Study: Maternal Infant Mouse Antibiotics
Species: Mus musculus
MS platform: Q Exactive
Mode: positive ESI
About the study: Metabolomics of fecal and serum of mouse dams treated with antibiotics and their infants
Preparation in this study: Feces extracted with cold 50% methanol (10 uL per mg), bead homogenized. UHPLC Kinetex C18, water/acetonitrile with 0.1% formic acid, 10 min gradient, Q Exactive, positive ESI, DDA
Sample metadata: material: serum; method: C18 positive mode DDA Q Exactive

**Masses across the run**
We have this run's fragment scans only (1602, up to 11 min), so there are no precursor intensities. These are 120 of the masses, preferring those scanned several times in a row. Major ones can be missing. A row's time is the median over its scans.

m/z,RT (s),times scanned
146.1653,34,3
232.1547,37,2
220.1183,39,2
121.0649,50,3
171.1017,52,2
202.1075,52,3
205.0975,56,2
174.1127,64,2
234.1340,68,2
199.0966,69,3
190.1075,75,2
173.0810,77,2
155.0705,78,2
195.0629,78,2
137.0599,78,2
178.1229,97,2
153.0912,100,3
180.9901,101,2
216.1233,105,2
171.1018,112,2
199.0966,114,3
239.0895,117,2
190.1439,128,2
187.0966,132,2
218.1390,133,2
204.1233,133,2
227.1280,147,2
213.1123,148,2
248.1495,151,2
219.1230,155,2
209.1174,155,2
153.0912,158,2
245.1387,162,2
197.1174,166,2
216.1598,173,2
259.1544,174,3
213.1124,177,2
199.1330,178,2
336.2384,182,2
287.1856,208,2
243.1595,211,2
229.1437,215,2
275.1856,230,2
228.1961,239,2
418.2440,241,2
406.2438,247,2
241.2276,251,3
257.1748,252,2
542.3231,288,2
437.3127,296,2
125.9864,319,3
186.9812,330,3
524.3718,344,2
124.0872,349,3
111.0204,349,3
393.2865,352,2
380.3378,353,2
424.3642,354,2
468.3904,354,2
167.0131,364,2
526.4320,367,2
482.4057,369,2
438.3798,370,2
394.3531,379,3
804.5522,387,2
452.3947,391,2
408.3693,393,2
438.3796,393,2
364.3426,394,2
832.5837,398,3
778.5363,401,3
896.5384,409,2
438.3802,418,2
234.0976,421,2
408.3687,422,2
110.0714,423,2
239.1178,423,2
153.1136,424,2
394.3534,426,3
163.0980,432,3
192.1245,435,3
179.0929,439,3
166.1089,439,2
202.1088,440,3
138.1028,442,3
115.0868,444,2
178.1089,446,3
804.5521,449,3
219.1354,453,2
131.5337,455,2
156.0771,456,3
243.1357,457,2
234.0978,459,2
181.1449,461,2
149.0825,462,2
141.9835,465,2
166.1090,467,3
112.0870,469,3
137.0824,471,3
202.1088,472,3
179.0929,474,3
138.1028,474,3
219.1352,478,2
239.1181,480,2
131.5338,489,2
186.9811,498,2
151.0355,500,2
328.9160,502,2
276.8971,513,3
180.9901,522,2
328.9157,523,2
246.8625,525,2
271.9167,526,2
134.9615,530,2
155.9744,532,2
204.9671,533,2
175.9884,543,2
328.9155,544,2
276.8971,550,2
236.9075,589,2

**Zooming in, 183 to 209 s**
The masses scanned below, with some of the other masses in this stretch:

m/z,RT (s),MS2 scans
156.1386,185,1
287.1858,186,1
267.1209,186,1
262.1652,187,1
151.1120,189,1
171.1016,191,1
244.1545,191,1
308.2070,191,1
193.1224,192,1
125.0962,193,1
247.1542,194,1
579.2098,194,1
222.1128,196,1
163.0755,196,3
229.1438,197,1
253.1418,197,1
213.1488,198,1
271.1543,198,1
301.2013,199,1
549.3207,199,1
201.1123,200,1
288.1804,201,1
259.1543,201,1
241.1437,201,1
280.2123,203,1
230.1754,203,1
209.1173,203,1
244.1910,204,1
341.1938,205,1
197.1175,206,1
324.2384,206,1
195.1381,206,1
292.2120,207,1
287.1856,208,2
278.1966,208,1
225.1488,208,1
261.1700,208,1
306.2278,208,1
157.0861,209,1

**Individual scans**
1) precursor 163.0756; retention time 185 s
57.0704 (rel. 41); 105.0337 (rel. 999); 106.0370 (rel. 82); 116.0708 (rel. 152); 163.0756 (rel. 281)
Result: The ion is C10H11O2+. May be an in-source fragment. Confidence 1.00.
Annotated peaks: 105.0337 C7H5O+ (C3H6O lost); 163.0756 precursor

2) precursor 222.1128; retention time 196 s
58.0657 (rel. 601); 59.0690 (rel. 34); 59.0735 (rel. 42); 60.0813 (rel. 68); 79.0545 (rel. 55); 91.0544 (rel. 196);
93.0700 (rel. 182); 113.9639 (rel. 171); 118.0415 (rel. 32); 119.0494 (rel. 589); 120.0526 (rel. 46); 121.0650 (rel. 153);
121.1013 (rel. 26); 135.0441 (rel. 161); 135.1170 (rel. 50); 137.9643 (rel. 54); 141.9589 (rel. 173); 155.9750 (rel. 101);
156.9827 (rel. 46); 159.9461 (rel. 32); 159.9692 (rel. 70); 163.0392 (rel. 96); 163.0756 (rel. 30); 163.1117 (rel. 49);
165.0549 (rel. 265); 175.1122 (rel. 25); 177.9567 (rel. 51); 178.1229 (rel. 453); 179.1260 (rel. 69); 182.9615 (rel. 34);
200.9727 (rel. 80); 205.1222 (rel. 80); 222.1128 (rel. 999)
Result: The ion is C12H16NO3+. Confidence 1.00.
Annotated peaks: 58.0657 C3H8N+ (C9H8O3 lost); 60.0813 C3H10N+ (C9H6O3 lost); 79.0545 C6H7+ (C6H9NO3 lost); 91.0544 C7H7+ (C5H9NO3 lost); 93.0700 C7H9+ (C5H7NO3 lost); 119.0494 C8H7O+ (C4H9NO2 lost); 121.0650 C8H9O+ (C4H7NO2 lost); 121.1013 C9H13+ (C3H3NO3 lost); 135.0441 C8H7O2+ (C4H9NO lost); 135.1170 C10H15+ (C2HNO3 lost); 163.0392 C9H7O3+ (C3H9N lost); 163.0756 C10H11O2+ (C2H5NO lost); 163.1117 C11H15O+ (CHNO2 lost); 165.0549 C9H9O3+ (C3H7N lost); 178.1229 C11H16NO+ (CO2 lost); 222.1128 precursor

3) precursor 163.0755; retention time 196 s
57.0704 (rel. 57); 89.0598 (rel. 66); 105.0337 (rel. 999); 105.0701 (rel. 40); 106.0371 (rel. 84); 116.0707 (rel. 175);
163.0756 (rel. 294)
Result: The ion is C10H11O2+. Confidence 1.00.
Ranked candidates for C10H10O2 [M+H]+: Benzoylacetone, CC(=O)CC(=O)c1ccccc1 (0.48); Allyl benzoate, C=CCOC(=O)c1ccccc1 (0.10); not listed (0.42)
Annotated peaks: 105.0337 C7H5O+ (C3H6O lost); 105.0701 C8H9+ (C2H2O2 lost); 163.0756 precursor

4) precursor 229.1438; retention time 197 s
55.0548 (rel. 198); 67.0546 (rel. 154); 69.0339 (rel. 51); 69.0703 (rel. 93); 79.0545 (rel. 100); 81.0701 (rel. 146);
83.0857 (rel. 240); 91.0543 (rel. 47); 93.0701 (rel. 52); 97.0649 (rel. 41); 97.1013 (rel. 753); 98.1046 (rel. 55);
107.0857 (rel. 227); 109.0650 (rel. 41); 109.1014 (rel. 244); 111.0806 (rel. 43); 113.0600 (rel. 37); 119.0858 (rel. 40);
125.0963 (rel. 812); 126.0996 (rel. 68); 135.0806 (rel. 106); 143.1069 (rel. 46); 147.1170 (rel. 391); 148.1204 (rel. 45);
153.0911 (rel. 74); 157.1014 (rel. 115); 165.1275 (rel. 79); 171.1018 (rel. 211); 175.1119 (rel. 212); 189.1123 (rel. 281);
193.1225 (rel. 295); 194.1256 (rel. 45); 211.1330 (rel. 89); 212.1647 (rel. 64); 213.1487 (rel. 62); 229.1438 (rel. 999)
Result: The ion is C12H21O4+. Confidence 1.00.
Annotated peaks: 55.0548 C4H7+ (C8H14O4 lost); 67.0546 C5H7+ (C7H14O4 lost); 69.0339 C4H5O+ (C8H16O3 lost); 69.0703 C5H9+ (C7H12O4 lost); 79.0545 C6H7+ (C6H14O4 lost); 81.0701 C6H9+ (C6H12O4 lost); 83.0857 C6H11+ (C6H10O4 lost); 91.0543 C7H7+; 93.0701 C7H9+ (C5H12O4 lost); 97.0649 C6H9O+ (C6H12O3 lost); 97.1013 C7H13+ (C5H8O4 lost); 107.0857 C8H11+ (C4H10O4 lost); 109.0650 C7H9O+ (C5H12O3 lost); 109.1014 C8H13+ (C4H8O4 lost); 111.0806 C7H11O+ (C5H10O3 lost); 113.0600 C6H9O2+ (C6H12O2 lost); 119.0858 C9H11+; 125.0963 C8H13O+ (C4H8O3 lost); 135.0806 C9H11O+; 143.1069 C8H15O2+ (C4H6O2 lost); 147.1170 C11H15+; 153.0911 C9H13O2+ (C3H8O2 lost); 157.1014 C12H13+; 165.1275 C11H17O+ (CH2O2 + H2O lost); 171.1018 C9H15O3+ (C3H6O lost); 175.1119 C12H15O+ (3 H2O lost); 189.1123 C9H17O4+ (C3H4 lost); 193.1225 C12H17O2+ (2 H2O lost); 211.1330 C12H19O3+ (H2O lost); 229.1438 precursor

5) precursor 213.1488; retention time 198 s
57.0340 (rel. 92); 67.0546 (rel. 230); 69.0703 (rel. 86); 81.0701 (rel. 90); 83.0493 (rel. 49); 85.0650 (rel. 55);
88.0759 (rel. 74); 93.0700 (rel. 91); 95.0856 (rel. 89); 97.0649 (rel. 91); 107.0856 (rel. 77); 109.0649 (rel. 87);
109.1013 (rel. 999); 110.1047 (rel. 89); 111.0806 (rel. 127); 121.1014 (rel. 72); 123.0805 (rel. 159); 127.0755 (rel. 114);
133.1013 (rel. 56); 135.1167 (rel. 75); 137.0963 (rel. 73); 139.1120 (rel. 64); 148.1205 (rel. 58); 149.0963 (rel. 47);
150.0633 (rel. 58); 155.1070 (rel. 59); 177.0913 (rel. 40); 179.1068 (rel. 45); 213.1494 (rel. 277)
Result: The ion is C12H21O3+. Confidence 1.00.
Annotated peaks: 57.0340 C3H5O+ (C9H16O2 lost); 67.0546 C5H7+ (C7H14O3 lost); 69.0703 C5H9+ (C7H12O3 lost); 81.0701 C6H9+ (C6H12O3 lost); 83.0493 C5H7O+ (C7H14O2 lost); 85.0650 C5H9O+ (C7H12O2 lost); 93.0700 C7H9+ (C5H12O3 lost); 95.0856 C7H11+ (C5H10O3 lost); 97.0649 C6H9O+ (C6H12O2 lost); 107.0856 C8H11+ (C4H10O3 lost); 109.0649 C7H9O+ (C5H12O2 lost); 109.1013 C8H13+ (C4H8O3 lost); 111.0806 C7H11O+ (C5H10O2 lost); 121.1014 C9H13+ (C3H8O3 lost); 123.0805 C8H11O+ (C4H10O2 lost); 127.0755 C7H11O2+ (C5H10O lost); 133.1013 C10H13+; 135.1167 C10H15+ (C2H6O3 lost); 137.0963 C9H13O+ (C3H8O2 lost); 139.1120 C9H15O+ (C3H6O2 lost); 149.0963 C10H13O+; 155.1070 C9H15O2+ (C3H6O lost); 179.1068 C11H15O2+; 213.1494 precursor

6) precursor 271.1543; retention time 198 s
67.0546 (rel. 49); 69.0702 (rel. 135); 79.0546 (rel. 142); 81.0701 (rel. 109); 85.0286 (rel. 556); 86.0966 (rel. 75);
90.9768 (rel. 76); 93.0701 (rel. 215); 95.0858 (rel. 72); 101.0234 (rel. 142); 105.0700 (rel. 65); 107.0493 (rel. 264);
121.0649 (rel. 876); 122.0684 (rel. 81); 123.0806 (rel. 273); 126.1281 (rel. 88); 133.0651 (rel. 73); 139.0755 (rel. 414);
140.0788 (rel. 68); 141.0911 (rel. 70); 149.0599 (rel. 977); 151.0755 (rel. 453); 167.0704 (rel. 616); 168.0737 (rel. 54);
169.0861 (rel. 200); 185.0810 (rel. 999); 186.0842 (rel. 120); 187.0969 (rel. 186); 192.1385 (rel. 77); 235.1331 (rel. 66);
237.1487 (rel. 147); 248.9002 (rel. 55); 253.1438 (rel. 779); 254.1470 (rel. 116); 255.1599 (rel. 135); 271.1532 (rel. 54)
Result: The ion is C14H23O5+. Confidence 1.00.
Annotated peaks: 67.0546 C5H7+; 69.0702 C5H9+; 79.0546 C6H7+ (C8H16O5 lost); 81.0701 C6H9+ (C8H14O5 lost); 85.0286 C4H5O2+ (C10H18O3 lost); 93.0701 C7H9+ (C7H14O5 lost); 95.0858 C7H11+ (C7H12O5 lost); 101.0234 C4H5O3+ (C10H18O2 lost); 105.0700 C8H9+ (C6H14O5 lost); 107.0493 C7H7O+ (C7H16O4 lost); 121.0649 C8H9O+ (C6H14O4 lost); 123.0806 C8H11O+ (C6H12O4 lost); 133.0651 C9H9O+; 139.0755 C8H11O2+ (C6H12O3 lost); 141.0911 C8H13O2+ (C6H10O3 lost); 149.0599 C9H9O2+; 151.0755 C9H11O2+ (C5H12O3 lost); 167.0704 C9H11O3+ (C5H12O2 lost); 169.0861 C9H13O3+ (C5H10O2 lost); 185.0810 C9H13O4+ (C5H10O lost); 187.0969 C9H15O4+ (C5H8O lost); 235.1331 C14H19O3+ (2 H2O lost); 253.1438 C14H21O4+ (H2O lost); 271.1532 precursor

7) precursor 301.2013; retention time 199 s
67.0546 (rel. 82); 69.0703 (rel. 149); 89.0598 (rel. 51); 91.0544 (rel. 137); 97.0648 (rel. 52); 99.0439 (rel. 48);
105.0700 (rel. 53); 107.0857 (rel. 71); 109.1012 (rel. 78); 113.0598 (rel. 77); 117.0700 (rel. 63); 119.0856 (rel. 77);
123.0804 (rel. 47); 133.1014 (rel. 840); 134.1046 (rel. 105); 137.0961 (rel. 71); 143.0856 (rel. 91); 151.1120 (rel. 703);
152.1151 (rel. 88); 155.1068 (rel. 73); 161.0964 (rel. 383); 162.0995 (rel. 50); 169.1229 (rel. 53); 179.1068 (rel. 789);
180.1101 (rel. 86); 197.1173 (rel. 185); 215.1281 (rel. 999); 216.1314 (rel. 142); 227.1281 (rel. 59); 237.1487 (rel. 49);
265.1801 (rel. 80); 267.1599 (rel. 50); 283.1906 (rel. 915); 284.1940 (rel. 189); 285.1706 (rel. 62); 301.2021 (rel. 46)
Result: Likely formula C16H28O5 ([M+H]+, ion C16H29O5+). Confidence 0.85.
Annotated peaks: 67.0546 C5H7+; 69.0703 C5H9+; 89.0598 C4H9O2+; 91.0544 C7H7+; 97.0648 C6H9O+; 99.0439 C5H7O2+; 105.0700 C8H9+; 107.0857 C8H11+ (C8H18O5 lost); 109.1012 C8H13+ (C8H16O5 lost); 113.0598 C6H9O2+ (C10H20O3 lost); 117.0700 C9H9+; 119.0856 C9H11+; 123.0804 C8H11O+ (C8H18O4 lost); 133.1014 C10H13+; 137.0961 C9H13O+ (C7H16O4 lost); 143.0856 C11H11+; 151.1120 C10H15O+ (C6H14O4 lost); 155.1068 C9H15O2+ (C7H14O3 lost); 161.0964 C11H13O+; 169.1229 C10H17O2+ (C6H12O3 lost); 197.1173 C11H17O3+ (C5H12O2 lost); 215.1281 C11H19O4+ (C5H10O lost); 227.1281 C12H19O4+ (C4H10O lost); 237.1487 C14H21O3+; 265.1801 C16H25O3+ (2 H2O lost); 267.1599 C15H23O4+; 283.1906 C16H27O4+ (H2O lost); 285.1706 C15H25O5+ (CH4 lost); 301.2021 precursor

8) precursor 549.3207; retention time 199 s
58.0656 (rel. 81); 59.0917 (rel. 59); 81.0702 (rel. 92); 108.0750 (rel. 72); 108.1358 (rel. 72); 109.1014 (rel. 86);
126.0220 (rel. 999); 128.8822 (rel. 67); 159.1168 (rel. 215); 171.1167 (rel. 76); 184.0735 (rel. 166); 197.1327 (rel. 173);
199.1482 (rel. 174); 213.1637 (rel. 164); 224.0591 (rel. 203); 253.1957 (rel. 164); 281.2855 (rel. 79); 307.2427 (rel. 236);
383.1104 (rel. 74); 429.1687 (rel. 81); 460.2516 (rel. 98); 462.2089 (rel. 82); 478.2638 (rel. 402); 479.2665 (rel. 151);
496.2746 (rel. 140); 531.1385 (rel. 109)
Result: Likely formula C26H45NO8S ([M+NH4]+, ion C26H49N2O8S+). Confidence 0.95.
Annotated peaks: 58.0656 C3H8N+; 81.0702 C6H9+; 109.1014 C8H13+; 126.0220 C2H8NO3S+; 159.1168 C12H15+; 171.1167 C13H15+; 197.1327 C15H17+; 199.1482 C15H19+; 213.1637 C16H21+; 224.0591 C7H14NO5S+; 253.1957 C19H25+; 460.2516 C26H38NO4S+; 478.2638 C26H40NO5S+; 496.2746 C26H42NO6S+ (2 H2O + NH3 lost)

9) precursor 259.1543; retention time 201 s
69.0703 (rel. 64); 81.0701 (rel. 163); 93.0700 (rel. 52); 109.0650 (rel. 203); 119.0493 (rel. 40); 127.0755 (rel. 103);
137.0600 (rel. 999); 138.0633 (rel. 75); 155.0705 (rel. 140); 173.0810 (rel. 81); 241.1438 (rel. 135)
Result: Likely formula C13H22O5 ([M+H]+, ion C13H23O5+). Confidence 0.85.
Annotated peaks: 69.0703 C5H9+ (C8H14O5 lost); 81.0701 C6H9+ (C7H14O5 lost); 93.0700 C7H9+ (C6H14O5 lost); 109.0650 C7H9O+ (C6H14O4 lost); 119.0493 C8H7O+; 127.0755 C7H11O2+ (C6H12O3 lost); 137.0600 C8H9O2+; 155.0705 C8H11O3+ (C5H12O2 lost); 173.0810 C8H13O4+ (C5H10O lost); 241.1438 C13H21O4+ (H2O lost)

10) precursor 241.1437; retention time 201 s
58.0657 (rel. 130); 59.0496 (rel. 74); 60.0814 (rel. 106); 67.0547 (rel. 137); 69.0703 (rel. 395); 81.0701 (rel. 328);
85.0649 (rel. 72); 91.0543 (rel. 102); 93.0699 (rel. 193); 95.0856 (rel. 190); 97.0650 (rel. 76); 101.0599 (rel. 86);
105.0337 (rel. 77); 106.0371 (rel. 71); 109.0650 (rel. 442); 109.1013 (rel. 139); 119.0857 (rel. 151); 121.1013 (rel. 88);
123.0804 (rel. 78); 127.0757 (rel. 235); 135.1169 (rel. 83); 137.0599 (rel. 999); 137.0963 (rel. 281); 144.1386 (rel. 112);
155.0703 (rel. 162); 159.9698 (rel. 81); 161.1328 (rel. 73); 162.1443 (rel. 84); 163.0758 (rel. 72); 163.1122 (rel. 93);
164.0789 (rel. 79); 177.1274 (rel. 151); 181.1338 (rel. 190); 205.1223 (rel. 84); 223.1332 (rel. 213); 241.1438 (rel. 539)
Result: Elutes with scan 9, and together they fit one molecule, C13H22O5, as [M+H]+ there and [M+H-H2O]+ here. The ion is then C13H21O4+.
Ranked candidates for C13H20O4 [M+H]+: 2,4-dimethyl-1,5-dioxacyclotridec-9-ene-6,13-dione, CC1CC(C)OC(=O)CCC=CCCC(=O)O1 (0.13); 3,3-dimethyl-1,5-dioxacyclotridec-9-ene-6,13-dione, CC1(C)COC(=O)CCC=CCCC(=O)OC1 (0.10); CC=CC1(C)OC2CC(C)OC(=O)C2CC1O (in silico) (0.04); not listed (0.73)
Annotated peaks: 59.0496 C3H7O+ (C10H14O3 lost); 67.0547 C5H7+ (C8H14O4 lost); 69.0703 C5H9+ (C8H12O4 lost); 81.0701 C6H9+ (C7H12O4 lost); 85.0649 C5H9O+ (C8H12O3 lost); 91.0543 C7H7+ (C6H14O4 lost); 93.0699 C7H9+ (C6H12O4 lost); 95.0856 C7H11+ (C6H10O4 lost); 97.0650 C6H9O+ (C7H12O3 lost); 101.0599 C5H9O2+ (C8H12O2 lost); 105.0337 C7H5O+; 109.0650 C7H9O+ (C6H12O3 lost); 109.1013 C8H13+ (C5H8O4 lost); 119.0857 C9H11+ (C4H10O4 lost); 121.1013 C9H13+ (C4H8O4 lost); 123.0804 C8H11O+ (C5H10O3 lost); 127.0757 C7H11O2+ (C6H10O2 lost); 135.1169 C10H15+ (C3H6O4 lost); 137.0599 C8H9O2+ (C5H12O2 lost); 137.0963 C9H13O+ (C4H8O3 lost); 155.0703 C8H11O3+ (C5H10O lost); 161.1328 C12H17+ (CH4O4 lost); 163.0758 C10H11O2+; 163.1122 C11H15O+ (C2H6O3 lost); 177.1274 C12H17O+ (CH2O2 + H2O lost); 205.1223 C13H17O2+ (2 H2O lost); 223.1332 C13H19O3+ (H2O lost); 241.1438 precursor

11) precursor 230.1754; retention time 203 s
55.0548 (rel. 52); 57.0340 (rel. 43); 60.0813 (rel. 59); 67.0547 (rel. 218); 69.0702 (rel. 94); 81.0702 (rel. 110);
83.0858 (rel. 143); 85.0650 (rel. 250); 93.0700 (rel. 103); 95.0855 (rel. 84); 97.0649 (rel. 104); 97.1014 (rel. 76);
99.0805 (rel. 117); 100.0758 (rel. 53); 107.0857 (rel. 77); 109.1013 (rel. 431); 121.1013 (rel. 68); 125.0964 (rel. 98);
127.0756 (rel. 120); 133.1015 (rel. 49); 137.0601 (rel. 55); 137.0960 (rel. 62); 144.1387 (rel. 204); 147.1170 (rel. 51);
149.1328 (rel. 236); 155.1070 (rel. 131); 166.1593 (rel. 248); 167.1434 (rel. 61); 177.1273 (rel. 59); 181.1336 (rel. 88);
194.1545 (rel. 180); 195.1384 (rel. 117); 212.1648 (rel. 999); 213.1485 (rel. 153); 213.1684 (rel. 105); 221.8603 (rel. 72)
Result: The ion is C12H24NO3+. Confidence 0.99.
Annotated peaks: 55.0548 C4H7+ (C8H17NO3 lost); 57.0340 C3H5O+ (C9H19NO2 lost); 60.0813 C3H10N+ (C9H14O3 lost); 67.0547 C5H7+ (C7H17NO3 lost); 69.0702 C5H9+ (C7H15NO3 lost); 81.0702 C6H9+ (C6H15NO3 lost); 83.0858 C6H11+ (C6H13NO3 lost); 85.0650 C5H9O+ (C7H15NO2 lost); 93.0700 C7H9+; 95.0855 C7H11+ (C5H13NO3 lost); 97.0649 C6H9O+ (C6H15NO2 lost); 97.1014 C7H13+ (C5H11NO3 lost); 99.0805 C6H11O+ (C6H13NO2 lost); 100.0758 C5H10NO+ (C7H14O2 lost); 107.0857 C8H11+; 109.1013 C8H13+ (C4H11NO3 lost); 121.1013 C9H13+; 125.0964 C8H13O+ (C4H11NO2 lost); 127.0756 C7H11O2+ (C5H13NO lost); 133.1015 C10H13+; 137.0960 C9H13O+; 144.1387 C8H18NO+ (C4H6O2 lost); 147.1170 C11H15+; 149.1328 C11H17+; 155.1070 C9H15O2+ (C3H9NO lost); 166.1593 C11H20N+ (CH2O2 + H2O lost); 167.1434 C11H19O+ (CH5NO2 lost); 177.1273 C12H17O+ (2 H2O + NH3 lost); 194.1545 C12H20NO+ (2 H2O lost); 195.1384 C12H19O2+ (H2O + NH3 lost); 212.1648 C12H22NO2+ (H2O lost); 213.1485 C12H21O3+ (NH3 lost)

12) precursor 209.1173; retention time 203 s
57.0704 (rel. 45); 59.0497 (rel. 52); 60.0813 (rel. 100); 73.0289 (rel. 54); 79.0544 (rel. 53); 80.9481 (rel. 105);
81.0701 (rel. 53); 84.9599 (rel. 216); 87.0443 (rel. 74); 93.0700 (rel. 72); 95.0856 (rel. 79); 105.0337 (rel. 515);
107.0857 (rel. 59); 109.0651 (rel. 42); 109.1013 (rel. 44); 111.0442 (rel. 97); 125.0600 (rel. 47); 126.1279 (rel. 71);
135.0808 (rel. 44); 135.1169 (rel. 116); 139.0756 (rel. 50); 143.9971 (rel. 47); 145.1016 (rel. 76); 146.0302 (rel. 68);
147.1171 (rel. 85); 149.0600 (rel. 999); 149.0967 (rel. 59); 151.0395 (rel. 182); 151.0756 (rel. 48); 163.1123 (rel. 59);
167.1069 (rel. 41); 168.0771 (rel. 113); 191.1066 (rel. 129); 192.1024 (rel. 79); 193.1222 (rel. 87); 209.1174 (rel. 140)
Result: The ion is C12H17O3+. Confidence 1.00.
Annotated peaks: 57.0704 C4H9+ (C8H8O3 lost); 59.0497 C3H7O+ (C9H10O2 lost); 73.0289 C3H5O2+ (C9H12O lost); 79.0544 C6H7+ (C6H10O3 lost); 81.0701 C6H9+ (C6H8O3 lost); 87.0443 C4H7O2+ (C8H10O lost); 93.0700 C7H9+ (C5H8O3 lost); 95.0856 C7H11+ (C5H6O3 lost); 105.0337 C7H5O+ (C5H12O2 lost); 107.0857 C8H11+ (C4H6O3 lost); 109.0651 C7H9O+ (C5H8O2 lost); 109.1013 C8H13+ (C4H4O3 lost); 111.0442 C6H7O2+ (C6H10O lost); 125.0600 C7H9O2+ (C5H8O lost); 135.0808 C9H11O+ (C3H6O2 lost); 135.1169 C10H15+ (C2H2O3 lost); 139.0756 C8H11O2+ (C4H6O lost); 145.1016 C11H13+ (CH2O2 + H2O lost); 147.1171 C11H15+ (CH2O3 lost); 149.0600 C9H9O2+ (C3H8O lost); 149.0967 C10H13O+ (C2H4O2 lost); 151.0395 C8H7O3+ (C4H10 lost); 151.0756 C9H11O2+ (C3H6O lost); 163.1123 C11H15O+ (CH2O2 lost); 167.1069 C10H15O2+ (C2H2O lost); 191.1066 C12H15O2+ (H2O lost); 209.1174 precursor

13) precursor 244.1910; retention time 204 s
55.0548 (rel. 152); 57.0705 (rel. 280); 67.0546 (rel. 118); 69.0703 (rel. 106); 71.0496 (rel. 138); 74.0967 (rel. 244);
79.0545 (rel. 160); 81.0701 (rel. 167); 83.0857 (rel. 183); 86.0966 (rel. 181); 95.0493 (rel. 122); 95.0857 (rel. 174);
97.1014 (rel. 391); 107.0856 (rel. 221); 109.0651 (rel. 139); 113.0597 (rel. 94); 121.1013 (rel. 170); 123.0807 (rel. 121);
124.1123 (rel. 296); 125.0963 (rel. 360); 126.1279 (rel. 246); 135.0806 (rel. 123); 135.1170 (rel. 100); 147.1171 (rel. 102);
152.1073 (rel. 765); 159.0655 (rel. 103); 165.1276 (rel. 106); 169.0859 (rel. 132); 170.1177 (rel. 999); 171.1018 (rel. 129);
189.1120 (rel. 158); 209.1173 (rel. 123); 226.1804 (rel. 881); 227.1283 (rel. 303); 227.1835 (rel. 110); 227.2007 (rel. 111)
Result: Likely formula C13H25NO3 ([M+H]+, ion C13H26NO3+). Confidence 0.91.
Annotated peaks: 55.0548 C4H7+ (C9H19NO3 lost); 57.0705 C4H9+ (C9H17NO3 lost); 67.0546 C5H7+ (C8H19NO3 lost); 69.0703 C5H9+ (C8H17NO3 lost); 71.0496 C4H7O+ (C9H19NO2 lost); 74.0967 C4H12N+ (C9H14O3 lost); 79.0545 C6H7+; 81.0701 C6H9+ (C7H17NO3 lost); 83.0857 C6H11+ (C7H15NO3 lost); 86.0966 C5H12N+ (C8H14O3 lost); 95.0493 C6H7O+; 95.0857 C7H11+ (C6H15NO3 lost); 97.1014 C7H13+ (C6H13NO3 lost); 107.0856 C8H11+; 109.0651 C7H9O+; 113.0597 C6H9O2+ (C7H17NO lost); 121.1013 C9H13+; 123.0807 C8H11O+; 124.1123 C8H14N+ (C5H12O3 lost); 125.0963 C8H13O+ (C5H13NO2 lost); 126.1279 C8H16N+ (C5H10O3 lost); 135.1170 C10H15+; 147.1171 C11H15+; 165.1276 C11H17O+; 170.1177 C9H16NO2+ (C4H10O lost); 171.1018 C9H15O3+ (C4H11N lost); 226.1804 C13H24NO2+ (H2O lost)

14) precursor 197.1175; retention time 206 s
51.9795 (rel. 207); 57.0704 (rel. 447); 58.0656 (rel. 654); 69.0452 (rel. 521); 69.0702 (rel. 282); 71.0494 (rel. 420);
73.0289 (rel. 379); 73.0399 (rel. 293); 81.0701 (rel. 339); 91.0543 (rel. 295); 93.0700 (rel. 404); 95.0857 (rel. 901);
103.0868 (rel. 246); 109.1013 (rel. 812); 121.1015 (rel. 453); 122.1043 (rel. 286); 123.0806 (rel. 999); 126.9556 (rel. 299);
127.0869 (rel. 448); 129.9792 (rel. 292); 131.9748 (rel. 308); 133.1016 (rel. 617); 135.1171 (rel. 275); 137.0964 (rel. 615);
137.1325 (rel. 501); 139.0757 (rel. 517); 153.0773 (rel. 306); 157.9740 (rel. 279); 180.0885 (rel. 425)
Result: The ion is C11H17O3+. Confidence 0.97.
Ranked candidates for C11H16O3 [M+H]+: methyl 2-[(1S)-6,6-dimethyl-5-oxocyclohex-3-en-1-yl]acetate, COC(=O)CC1CC=CC(=O)C1(C)C (0.07); methyl 2-methyl-5-oxobicyclo[2.2.2]octane-2-carboxylate, COC(=O)C1(C)CC2CCC1CC2=O (0.07); not listed (0.86)
Annotated peaks: 57.0704 C4H9+ (C7H8O3 lost); 69.0702 C5H9+ (C6H8O3 lost); 71.0494 C4H7O+ (C7H10O2 lost); 73.0289 C3H5O2+ (C8H12O lost); 81.0701 C6H9+ (C5H8O3 lost); 91.0543 C7H7+ (C4H10O3 lost); 93.0700 C7H9+ (C4H8O3 lost); 95.0857 C7H11+ (C4H6O3 lost); 109.1013 C8H13+ (C3H4O3 lost); 121.1015 C9H13+ (C2H4O3 lost); 123.0806 C8H11O+ (C3H6O2 lost); 133.1016 C10H13+ (CH2O2 + H2O lost); 135.1171 C10H15+ (CH2O3 lost); 137.0964 C9H13O+ (C2H4O2 lost); 139.0757 C8H11O2+ (C3H6O lost)

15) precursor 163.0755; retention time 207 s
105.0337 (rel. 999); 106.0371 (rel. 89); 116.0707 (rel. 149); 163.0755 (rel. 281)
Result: The ion is C10H11O2+. May be an in-source fragment. Confidence 1.00.
Annotated peaks: 105.0337 C7H5O+ (C3H6O lost); 163.0755 precursor

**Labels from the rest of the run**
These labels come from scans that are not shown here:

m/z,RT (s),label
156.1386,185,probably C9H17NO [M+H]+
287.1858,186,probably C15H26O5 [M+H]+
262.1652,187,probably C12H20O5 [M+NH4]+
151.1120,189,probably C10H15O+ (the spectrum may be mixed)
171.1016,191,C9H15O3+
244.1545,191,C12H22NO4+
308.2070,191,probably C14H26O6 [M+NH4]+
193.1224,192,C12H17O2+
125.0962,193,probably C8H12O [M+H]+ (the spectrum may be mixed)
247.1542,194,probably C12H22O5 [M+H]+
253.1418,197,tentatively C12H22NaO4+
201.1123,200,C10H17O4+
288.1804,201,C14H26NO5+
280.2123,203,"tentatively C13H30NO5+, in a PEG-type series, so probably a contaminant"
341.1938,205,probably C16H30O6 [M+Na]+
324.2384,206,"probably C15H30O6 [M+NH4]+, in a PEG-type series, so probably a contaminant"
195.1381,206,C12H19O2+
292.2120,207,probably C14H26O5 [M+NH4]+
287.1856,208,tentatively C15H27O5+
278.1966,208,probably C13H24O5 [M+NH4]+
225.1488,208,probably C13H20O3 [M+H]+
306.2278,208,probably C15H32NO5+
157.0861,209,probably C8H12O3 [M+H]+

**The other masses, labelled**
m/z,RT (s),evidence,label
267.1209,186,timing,probably [M+Na]+ of the molecule that gives 262.1652 (C12H20O5)
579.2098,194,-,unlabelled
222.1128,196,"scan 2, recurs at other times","C12H16NO3+ (perhaps background, or a peak's tail)"
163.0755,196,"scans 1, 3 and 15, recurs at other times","C10H11O2+ (perhaps background, or a peak's tail)"
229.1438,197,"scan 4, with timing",probably [M+H-H2O]+ of the molecule that gives 247.1542 (C12H22O5)
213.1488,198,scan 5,C12H21O3+
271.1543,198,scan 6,C14H23O5+
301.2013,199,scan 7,probably C16H28O5 [M+H]+
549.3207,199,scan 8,probably C26H45NO8S [M+NH4]+
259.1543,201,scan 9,probably C13H22O5 [M+H]+
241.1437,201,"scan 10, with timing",probably [M+H-H2O]+ of the molecule that gives 259.1543 (C13H22O5)
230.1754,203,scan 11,C12H24NO3+
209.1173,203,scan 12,C12H17O3+
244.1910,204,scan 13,probably C13H25NO3 [M+H]+
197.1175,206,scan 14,C11H17O3+
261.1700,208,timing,probably [M+H]+ of the molecule that gives 278.1966 (C13H24O5)

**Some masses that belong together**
- At 187 s, 2 masses probably come from one molecule, C12H20O5: 262.1652 [M+NH4]+ and 267.1209 [M+Na]+.
- At 194 s, 2 masses probably come from one molecule, C12H22O5: 247.1542 [M+H]+ and 229.1438 [M+H-H2O]+.
- At 201 s, 2 masses probably come from one molecule, C13H22O5: 259.1543 [M+H]+ and 241.1437 [M+H-H2O]+.
- At 208 s, 2 masses probably come from one molecule, C13H24O5: 278.1966 [M+NH4]+ and 261.1700 [M+H]+.